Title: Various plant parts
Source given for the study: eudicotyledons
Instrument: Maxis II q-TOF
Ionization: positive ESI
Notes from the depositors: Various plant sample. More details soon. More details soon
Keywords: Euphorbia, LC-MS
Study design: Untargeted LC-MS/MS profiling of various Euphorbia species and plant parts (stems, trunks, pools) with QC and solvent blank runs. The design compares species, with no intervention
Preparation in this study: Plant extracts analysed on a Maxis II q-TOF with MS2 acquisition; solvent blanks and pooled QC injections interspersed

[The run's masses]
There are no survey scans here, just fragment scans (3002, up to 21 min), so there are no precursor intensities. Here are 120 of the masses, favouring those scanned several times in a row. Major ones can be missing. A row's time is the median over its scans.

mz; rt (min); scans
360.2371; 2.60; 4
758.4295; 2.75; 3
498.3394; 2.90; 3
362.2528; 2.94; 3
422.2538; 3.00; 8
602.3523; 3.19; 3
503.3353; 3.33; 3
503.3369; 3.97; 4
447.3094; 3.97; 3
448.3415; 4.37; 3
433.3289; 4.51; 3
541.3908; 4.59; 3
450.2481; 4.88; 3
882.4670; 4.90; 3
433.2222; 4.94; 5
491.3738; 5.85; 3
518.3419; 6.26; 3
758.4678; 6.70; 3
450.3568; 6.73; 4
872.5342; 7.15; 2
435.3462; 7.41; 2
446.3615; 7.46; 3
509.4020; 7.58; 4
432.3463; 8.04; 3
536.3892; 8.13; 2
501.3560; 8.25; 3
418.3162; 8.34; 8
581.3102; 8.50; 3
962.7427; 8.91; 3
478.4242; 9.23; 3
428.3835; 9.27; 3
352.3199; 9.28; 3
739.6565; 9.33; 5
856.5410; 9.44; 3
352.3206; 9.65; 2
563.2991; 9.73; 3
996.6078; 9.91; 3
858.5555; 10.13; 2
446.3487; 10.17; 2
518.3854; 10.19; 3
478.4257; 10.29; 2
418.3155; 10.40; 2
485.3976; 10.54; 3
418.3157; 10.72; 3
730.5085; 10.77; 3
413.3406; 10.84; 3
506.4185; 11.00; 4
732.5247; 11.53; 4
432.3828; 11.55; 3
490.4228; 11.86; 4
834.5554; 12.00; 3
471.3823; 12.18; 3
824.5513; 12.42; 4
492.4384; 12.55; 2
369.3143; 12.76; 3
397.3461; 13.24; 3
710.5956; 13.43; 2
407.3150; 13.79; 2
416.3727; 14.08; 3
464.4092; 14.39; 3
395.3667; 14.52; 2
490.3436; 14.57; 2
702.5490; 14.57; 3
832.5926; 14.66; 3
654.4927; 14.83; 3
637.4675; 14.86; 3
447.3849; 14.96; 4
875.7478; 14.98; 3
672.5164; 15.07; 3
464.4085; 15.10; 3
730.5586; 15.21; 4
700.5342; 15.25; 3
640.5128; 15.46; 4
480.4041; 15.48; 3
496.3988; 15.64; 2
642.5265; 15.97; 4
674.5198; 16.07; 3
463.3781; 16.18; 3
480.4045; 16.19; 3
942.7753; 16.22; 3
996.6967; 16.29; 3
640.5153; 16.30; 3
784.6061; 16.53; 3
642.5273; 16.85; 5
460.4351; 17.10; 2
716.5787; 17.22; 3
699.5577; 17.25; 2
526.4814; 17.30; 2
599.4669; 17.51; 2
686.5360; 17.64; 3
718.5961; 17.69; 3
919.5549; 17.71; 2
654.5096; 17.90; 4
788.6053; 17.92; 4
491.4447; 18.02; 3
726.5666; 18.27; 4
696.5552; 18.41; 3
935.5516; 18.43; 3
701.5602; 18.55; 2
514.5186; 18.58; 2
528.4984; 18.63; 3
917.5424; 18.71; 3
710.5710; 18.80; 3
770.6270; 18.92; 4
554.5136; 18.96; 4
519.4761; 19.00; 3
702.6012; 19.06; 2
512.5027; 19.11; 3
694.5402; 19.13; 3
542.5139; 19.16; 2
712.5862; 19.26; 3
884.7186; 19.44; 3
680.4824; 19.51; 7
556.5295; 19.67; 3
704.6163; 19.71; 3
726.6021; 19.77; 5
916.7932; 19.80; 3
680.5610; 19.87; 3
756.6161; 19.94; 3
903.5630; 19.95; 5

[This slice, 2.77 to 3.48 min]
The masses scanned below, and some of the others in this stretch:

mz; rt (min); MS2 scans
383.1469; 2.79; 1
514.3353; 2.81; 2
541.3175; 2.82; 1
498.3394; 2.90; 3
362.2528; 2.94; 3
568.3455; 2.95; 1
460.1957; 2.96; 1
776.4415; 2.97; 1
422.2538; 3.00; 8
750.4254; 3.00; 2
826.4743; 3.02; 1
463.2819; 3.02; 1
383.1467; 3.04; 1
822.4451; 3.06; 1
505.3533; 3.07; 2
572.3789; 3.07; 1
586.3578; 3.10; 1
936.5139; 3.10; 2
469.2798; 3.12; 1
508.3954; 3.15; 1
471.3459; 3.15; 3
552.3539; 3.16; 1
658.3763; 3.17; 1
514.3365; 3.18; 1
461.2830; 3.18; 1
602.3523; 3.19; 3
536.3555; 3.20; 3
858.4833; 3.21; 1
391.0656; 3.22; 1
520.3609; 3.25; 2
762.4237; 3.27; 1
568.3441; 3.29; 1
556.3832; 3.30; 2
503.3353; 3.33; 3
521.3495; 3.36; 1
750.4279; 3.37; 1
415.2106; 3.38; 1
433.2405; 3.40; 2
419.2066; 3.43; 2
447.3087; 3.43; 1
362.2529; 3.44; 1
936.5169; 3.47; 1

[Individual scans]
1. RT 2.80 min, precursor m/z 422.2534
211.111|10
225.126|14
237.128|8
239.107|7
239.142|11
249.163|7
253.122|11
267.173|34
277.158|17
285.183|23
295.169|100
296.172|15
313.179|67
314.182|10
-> Fragment formulas: 313.179 C20H25O3+, 295.169 C20H23O2+, 285.183 C19H25O2+. Likely formula C23H32O6 ([M+NH4]+, ion C23H36NO6+). (p = 0.96).
Possible structures for C23H32O6 [M+NH4]+ (probability): 12% Heptemerone C, COC1C(=O)C2(O)c3occ4c3C(C)(CCC4OC(C)=O)CCC2(C)C1C(C)C; 88% not listed

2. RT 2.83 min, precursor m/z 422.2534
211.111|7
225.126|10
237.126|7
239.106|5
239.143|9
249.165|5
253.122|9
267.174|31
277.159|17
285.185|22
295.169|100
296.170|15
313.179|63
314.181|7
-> Peaks explained: 313.179 C20H25O3+, 295.169 C20H23O2+. Likely formula C23H32O6 ([M+NH4]+, ion C23H36NO6+). (p = 0.96).
Possible structures for C23H32O6 [M+NH4]+ (probability): 12% Heptemerone C, COC1C(=O)C2(O)c3occ4c3C(C)(CCC4OC(C)=O)CCC2(C)C1C(C)C; 88% not listed

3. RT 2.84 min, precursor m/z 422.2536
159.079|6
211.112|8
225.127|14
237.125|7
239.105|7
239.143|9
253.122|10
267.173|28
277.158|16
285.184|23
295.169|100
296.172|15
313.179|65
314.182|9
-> Assigned ions: 313.179 C20H25O3+, 295.169 C20H23O2+. Likely formula C23H32O6 ([M+NH4]+, ion C23H36NO6+). (p = 0.96).
Possible structures for C23H32O6 [M+NH4]+ (probability): 12% Heptemerone C, COC1C(=O)C2(O)c3occ4c3C(C)(CCC4OC(C)=O)CCC2(C)C1C(C)C; 88% not listed

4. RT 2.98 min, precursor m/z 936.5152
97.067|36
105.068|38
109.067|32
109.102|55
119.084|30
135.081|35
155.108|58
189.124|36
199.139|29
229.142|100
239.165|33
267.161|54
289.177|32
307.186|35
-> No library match. Formula: undetermined. Low-mass fragments fit 155.108 C9H15O2+, 109.102 C8H13+.

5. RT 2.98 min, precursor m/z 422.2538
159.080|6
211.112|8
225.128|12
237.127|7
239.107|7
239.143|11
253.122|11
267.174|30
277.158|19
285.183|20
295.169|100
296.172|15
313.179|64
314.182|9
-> Fragments: 313.179 C20H25O3+, 295.169 C20H23O2+. Likely formula C23H32O6 ([M+NH4]+, ion C23H36NO6+). (p = 0.96).
Possible structures for C23H32O6 [M+NH4]+ (probability): 12% Heptemerone C, COC1C(=O)C2(O)c3occ4c3C(C)(CCC4OC(C)=O)CCC2(C)C1C(C)C; 88% not listed

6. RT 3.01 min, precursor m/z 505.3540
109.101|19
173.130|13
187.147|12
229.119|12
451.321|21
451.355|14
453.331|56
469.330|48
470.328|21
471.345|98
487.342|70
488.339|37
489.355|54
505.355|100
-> Fragments: 487.342 C30H47O5+, 469.330 C30H45O4+, 451.321 C30H43O3+. Tentative composition C30H49O6+.

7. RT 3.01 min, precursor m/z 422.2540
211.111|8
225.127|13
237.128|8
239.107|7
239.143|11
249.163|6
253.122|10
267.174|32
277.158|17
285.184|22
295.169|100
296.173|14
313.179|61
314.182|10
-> Assigned ions: 313.179 C20H25O3+, 295.169 C20H23O2+. Likely formula C23H32O6 ([M+NH4]+, ion C23H36NO6+). (p = 0.96).
Possible structures for C23H32O6 [M+NH4]+ (probability): 12% Heptemerone C, COC1C(=O)C2(O)c3occ4c3C(C)(CCC4OC(C)=O)CCC2(C)C1C(C)C; 88% not listed

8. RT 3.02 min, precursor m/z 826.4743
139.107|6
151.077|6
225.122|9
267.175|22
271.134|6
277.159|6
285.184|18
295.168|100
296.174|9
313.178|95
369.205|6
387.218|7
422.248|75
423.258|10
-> This mass peaks at the same time as that of scan 1, and the two masses fit one molecule, C23H32O6, as [M+NH4]+ there and [2M+NH4]+ here. So this ion is probably C46H68NO12+.

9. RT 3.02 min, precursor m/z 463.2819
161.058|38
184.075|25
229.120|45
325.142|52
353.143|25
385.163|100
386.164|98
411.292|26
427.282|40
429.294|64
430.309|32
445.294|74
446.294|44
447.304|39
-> The ion is C25H39N2O6+. Another ion of the same compound would help confirm this. Some main peaks are unassigned, so the spectrum may be mixed.

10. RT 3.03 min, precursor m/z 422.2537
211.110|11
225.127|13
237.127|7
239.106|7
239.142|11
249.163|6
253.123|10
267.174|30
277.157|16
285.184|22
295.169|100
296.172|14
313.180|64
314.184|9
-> Assigned product ions: 313.180 C20H25O3+, 295.169 C20H23O2+. Likely formula C23H32O6 ([M+NH4]+, ion C23H36NO6+). (p = 0.96).
Possible structures for C23H32O6 [M+NH4]+ (probability): 12% Heptemerone C, COC1C(=O)C2(O)c3occ4c3C(C)(CCC4OC(C)=O)CCC2(C)C1C(C)C; 88% not listed

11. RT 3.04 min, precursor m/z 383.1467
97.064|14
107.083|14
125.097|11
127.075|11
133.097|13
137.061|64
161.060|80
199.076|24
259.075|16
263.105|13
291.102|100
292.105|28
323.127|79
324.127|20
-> Fragment formulas: 323.127 C20H19O4+, 291.102 C19H15O3+, 161.060 C10H9O2+. The ion is C22H23O6+. (p = 0.99)

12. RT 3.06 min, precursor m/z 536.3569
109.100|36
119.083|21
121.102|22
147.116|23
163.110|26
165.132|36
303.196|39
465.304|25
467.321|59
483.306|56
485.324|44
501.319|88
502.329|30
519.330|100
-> Fragments: 519.330 C30H47O7+, 501.319 C30H45O6+, 483.306 C30H43O5+. The ion is C30H50NO7+. (p = 0.99)

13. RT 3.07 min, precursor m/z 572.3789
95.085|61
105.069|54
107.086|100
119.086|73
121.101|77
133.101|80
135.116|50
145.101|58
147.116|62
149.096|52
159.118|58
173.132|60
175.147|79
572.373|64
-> Peaks explained: 119.086 C9H11+, 107.086 C8H11+, 95.085 C7H11+. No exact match. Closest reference: a known compound, C=C1C(OC2OC(CO)C(O)C(O)C2O)CC2C(C)(C)C(O)CCC2(C)C1CCC(C)=CCO ([M+NH4]+ 502.3374), shifted by +70.0419 (+C4H6O). That gives C30H50O9 ([M+NH4]+). The link is tentative.

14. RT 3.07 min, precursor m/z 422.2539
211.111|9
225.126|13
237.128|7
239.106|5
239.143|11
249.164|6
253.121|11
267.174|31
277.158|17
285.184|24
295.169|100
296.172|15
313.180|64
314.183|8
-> Assigned product ions: 313.180 C20H25O3+, 295.169 C20H23O2+. Likely formula C23H32O6 ([M+NH4]+, ion C23H36NO6+). (p = 0.96).
Possible structures for C23H32O6 [M+NH4]+ (probability): 12% Heptemerone C, COC1C(=O)C2(O)c3occ4c3C(C)(CCC4OC(C)=O)CCC2(C)C1C(C)C; 88% not listed

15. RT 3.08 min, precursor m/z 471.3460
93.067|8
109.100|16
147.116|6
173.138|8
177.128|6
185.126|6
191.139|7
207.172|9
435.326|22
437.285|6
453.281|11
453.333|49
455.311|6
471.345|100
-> Peaks explained: 455.311 C29H43O4+, 453.333 C30H45O3+, 435.326 C30H43O2+, 207.172 C14H23O+, 177.128 C12H17O+, 109.100 C8H13+. The ion is C30H47O4+. (p = 0.97)

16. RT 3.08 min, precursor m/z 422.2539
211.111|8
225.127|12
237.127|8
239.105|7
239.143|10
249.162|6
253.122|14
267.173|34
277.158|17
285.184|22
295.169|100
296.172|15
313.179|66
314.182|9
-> Assigned product ions: 313.179 C20H25O3+, 295.169 C20H23O2+, 285.184 C19H25O2+. Likely formula C23H32O6 ([M+NH4]+, ion C23H36NO6+). (p = 0.96).
Possible structures for C23H32O6 [M+NH4]+ (probability): 12% Heptemerone C, COC1C(=O)C2(O)c3occ4c3C(C)(CCC4OC(C)=O)CCC2(C)C1C(C)C; 88% not listed

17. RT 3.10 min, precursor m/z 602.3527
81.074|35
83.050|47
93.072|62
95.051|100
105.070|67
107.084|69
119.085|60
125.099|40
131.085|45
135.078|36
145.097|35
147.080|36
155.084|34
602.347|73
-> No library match. Formula: undetermined. Low-mass fragments fit 93.072 C7H9+.

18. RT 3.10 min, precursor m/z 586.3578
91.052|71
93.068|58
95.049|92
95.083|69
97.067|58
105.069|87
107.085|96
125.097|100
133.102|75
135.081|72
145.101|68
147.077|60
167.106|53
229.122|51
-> Peaks explained: 125.097 C8H13O+, 107.085 C8H11+, 95.049 C6H7O+. Likely formula C30H48O10 ([M+NH4]+, ion C30H52NO10+). (p = 0.94)

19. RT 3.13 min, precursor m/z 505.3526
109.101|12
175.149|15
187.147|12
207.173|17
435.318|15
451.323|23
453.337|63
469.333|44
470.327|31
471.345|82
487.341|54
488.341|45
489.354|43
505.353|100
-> Assigned product ions: 487.341 C30H47O5+, 469.333 C30H45O4+, 451.323 C30H43O3+. Tentative composition C30H49O6+.

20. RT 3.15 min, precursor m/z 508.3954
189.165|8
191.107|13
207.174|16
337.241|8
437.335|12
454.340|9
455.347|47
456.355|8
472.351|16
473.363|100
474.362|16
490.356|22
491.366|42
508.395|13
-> Fragment formulas: 473.363 C30H49O4+, 455.347 C30H47O3+. Likely formula C30H50O5 ([M+NH4]+, ion C30H54NO5+). (p = 0.94)

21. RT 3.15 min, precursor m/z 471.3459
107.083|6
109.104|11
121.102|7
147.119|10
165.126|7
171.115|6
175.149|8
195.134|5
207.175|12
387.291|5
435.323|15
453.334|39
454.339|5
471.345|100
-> Assigned product ions: 453.334 C30H45O3+, 435.323 C30H43O2+, 387.291 C25H39O3+, 207.175 C14H23O+, 171.115 C13H15+, 165.126 C11H17O+. The ion is C30H47O4+. (p = 0.93)

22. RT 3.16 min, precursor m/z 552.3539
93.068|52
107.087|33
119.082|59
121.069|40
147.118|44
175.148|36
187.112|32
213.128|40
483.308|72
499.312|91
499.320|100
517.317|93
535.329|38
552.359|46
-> Tentative composition C30H50NO8+. (p = 0.57)

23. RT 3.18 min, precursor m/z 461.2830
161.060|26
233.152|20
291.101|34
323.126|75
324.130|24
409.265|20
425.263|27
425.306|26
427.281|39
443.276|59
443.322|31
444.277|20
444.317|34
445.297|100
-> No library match. Formula: undetermined. Mass differences fit HCl to 425.306, 2 H2O to 425.263.

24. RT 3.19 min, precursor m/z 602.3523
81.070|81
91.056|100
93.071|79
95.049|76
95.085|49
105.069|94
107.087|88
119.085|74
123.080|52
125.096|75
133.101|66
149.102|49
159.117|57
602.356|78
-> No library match. Formula: undetermined. Low-mass fragments fit 107.087 C8H11+, 93.071 C7H9+, 81.070 C6H9+.

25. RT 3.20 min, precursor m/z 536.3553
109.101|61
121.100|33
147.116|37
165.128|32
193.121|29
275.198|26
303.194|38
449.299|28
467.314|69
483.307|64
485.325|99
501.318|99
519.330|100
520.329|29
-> Assigned ions: 519.330 C30H47O7+, 501.318 C30H45O6+, 483.307 C30H43O5+, 303.194 C19H27O3+, 165.128 C11H17O+, 109.101 C8H13+. The ion is C30H50NO7+. (p = 0.99)

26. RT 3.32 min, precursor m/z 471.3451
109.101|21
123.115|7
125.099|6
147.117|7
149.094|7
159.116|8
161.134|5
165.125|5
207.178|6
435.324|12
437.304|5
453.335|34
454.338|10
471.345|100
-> Fragment formulas: 453.335 C30H45O3+, 435.324 C30H43O2+, 109.101 C8H13+. The ion is C30H47O4+. (p = 0.98)

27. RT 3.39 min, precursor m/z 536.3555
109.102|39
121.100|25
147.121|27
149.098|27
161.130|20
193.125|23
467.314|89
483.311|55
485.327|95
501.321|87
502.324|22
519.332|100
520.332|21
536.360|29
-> Peaks explained: 519.332 C30H47O7+, 501.321 C30H45O6+. Likely formula C30H46O7 ([M+NH4]+, ion C30H50NO7+). (p = 0.97)

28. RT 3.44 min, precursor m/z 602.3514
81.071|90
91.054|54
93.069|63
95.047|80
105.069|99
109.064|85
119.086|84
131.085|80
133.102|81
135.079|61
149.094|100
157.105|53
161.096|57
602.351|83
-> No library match. Ranked ion formulas (unconfirmed): C30H52NO11+ 0.33; C37H48NO6+ 0.10; C34H52NO6S+ 0.09. Low-mass fragments fit 81.071 C6H9+.

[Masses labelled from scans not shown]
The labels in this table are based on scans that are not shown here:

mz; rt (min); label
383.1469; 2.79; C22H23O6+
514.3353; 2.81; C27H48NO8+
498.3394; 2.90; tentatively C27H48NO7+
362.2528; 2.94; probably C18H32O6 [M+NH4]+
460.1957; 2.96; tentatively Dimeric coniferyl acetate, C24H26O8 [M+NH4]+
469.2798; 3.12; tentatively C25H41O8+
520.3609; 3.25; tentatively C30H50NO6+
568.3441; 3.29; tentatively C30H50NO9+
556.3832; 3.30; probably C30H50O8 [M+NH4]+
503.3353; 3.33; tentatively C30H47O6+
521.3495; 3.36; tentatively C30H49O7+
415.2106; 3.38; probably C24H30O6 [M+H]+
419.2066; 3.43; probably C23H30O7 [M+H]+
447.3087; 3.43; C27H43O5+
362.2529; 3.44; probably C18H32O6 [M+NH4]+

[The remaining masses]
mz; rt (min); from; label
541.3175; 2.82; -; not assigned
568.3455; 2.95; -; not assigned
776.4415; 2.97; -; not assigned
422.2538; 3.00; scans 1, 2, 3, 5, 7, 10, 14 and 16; probably C23H32O6 [M+NH4]+
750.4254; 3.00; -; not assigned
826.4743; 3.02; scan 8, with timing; probably [2M+NH4]+ of the molecule that gives 422.2538 (C23H32O6)
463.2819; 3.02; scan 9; probably C25H39N2O6+ (the spectrum may be mixed)
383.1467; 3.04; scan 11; C22H23O6+
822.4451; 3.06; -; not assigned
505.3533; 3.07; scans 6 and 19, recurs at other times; tentatively C30H49O6+ (perhaps background, or a peak's tail)
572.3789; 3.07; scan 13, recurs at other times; probably C30H50O9 [M+NH4]+ (perhaps background, or a peak's tail)
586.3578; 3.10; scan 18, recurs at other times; probably C30H48O10 [M+NH4]+ (perhaps background, or a peak's tail)
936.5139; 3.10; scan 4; not assigned
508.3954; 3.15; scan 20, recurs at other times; probably C30H50O5 [M+NH4]+ (perhaps background, or a peak's tail)
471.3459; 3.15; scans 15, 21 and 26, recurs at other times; C30H47O4+ (perhaps background, or a peak's tail)
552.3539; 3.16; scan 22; tentatively C30H50NO8+
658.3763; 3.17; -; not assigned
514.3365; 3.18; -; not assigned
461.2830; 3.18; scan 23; not assigned
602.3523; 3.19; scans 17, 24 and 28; not assigned
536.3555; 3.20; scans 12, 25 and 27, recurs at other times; probably C30H46O7 [M+NH4]+ (perhaps background, or a peak's tail)
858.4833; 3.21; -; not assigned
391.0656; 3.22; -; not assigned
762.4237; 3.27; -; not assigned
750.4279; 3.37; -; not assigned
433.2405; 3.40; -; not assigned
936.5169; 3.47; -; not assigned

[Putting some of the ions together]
- At 3.00 min, 2 masses probably come from one molecule, C23H32O6: 422.2538 [M+NH4]+ and 826.4743 [2M+NH4]+.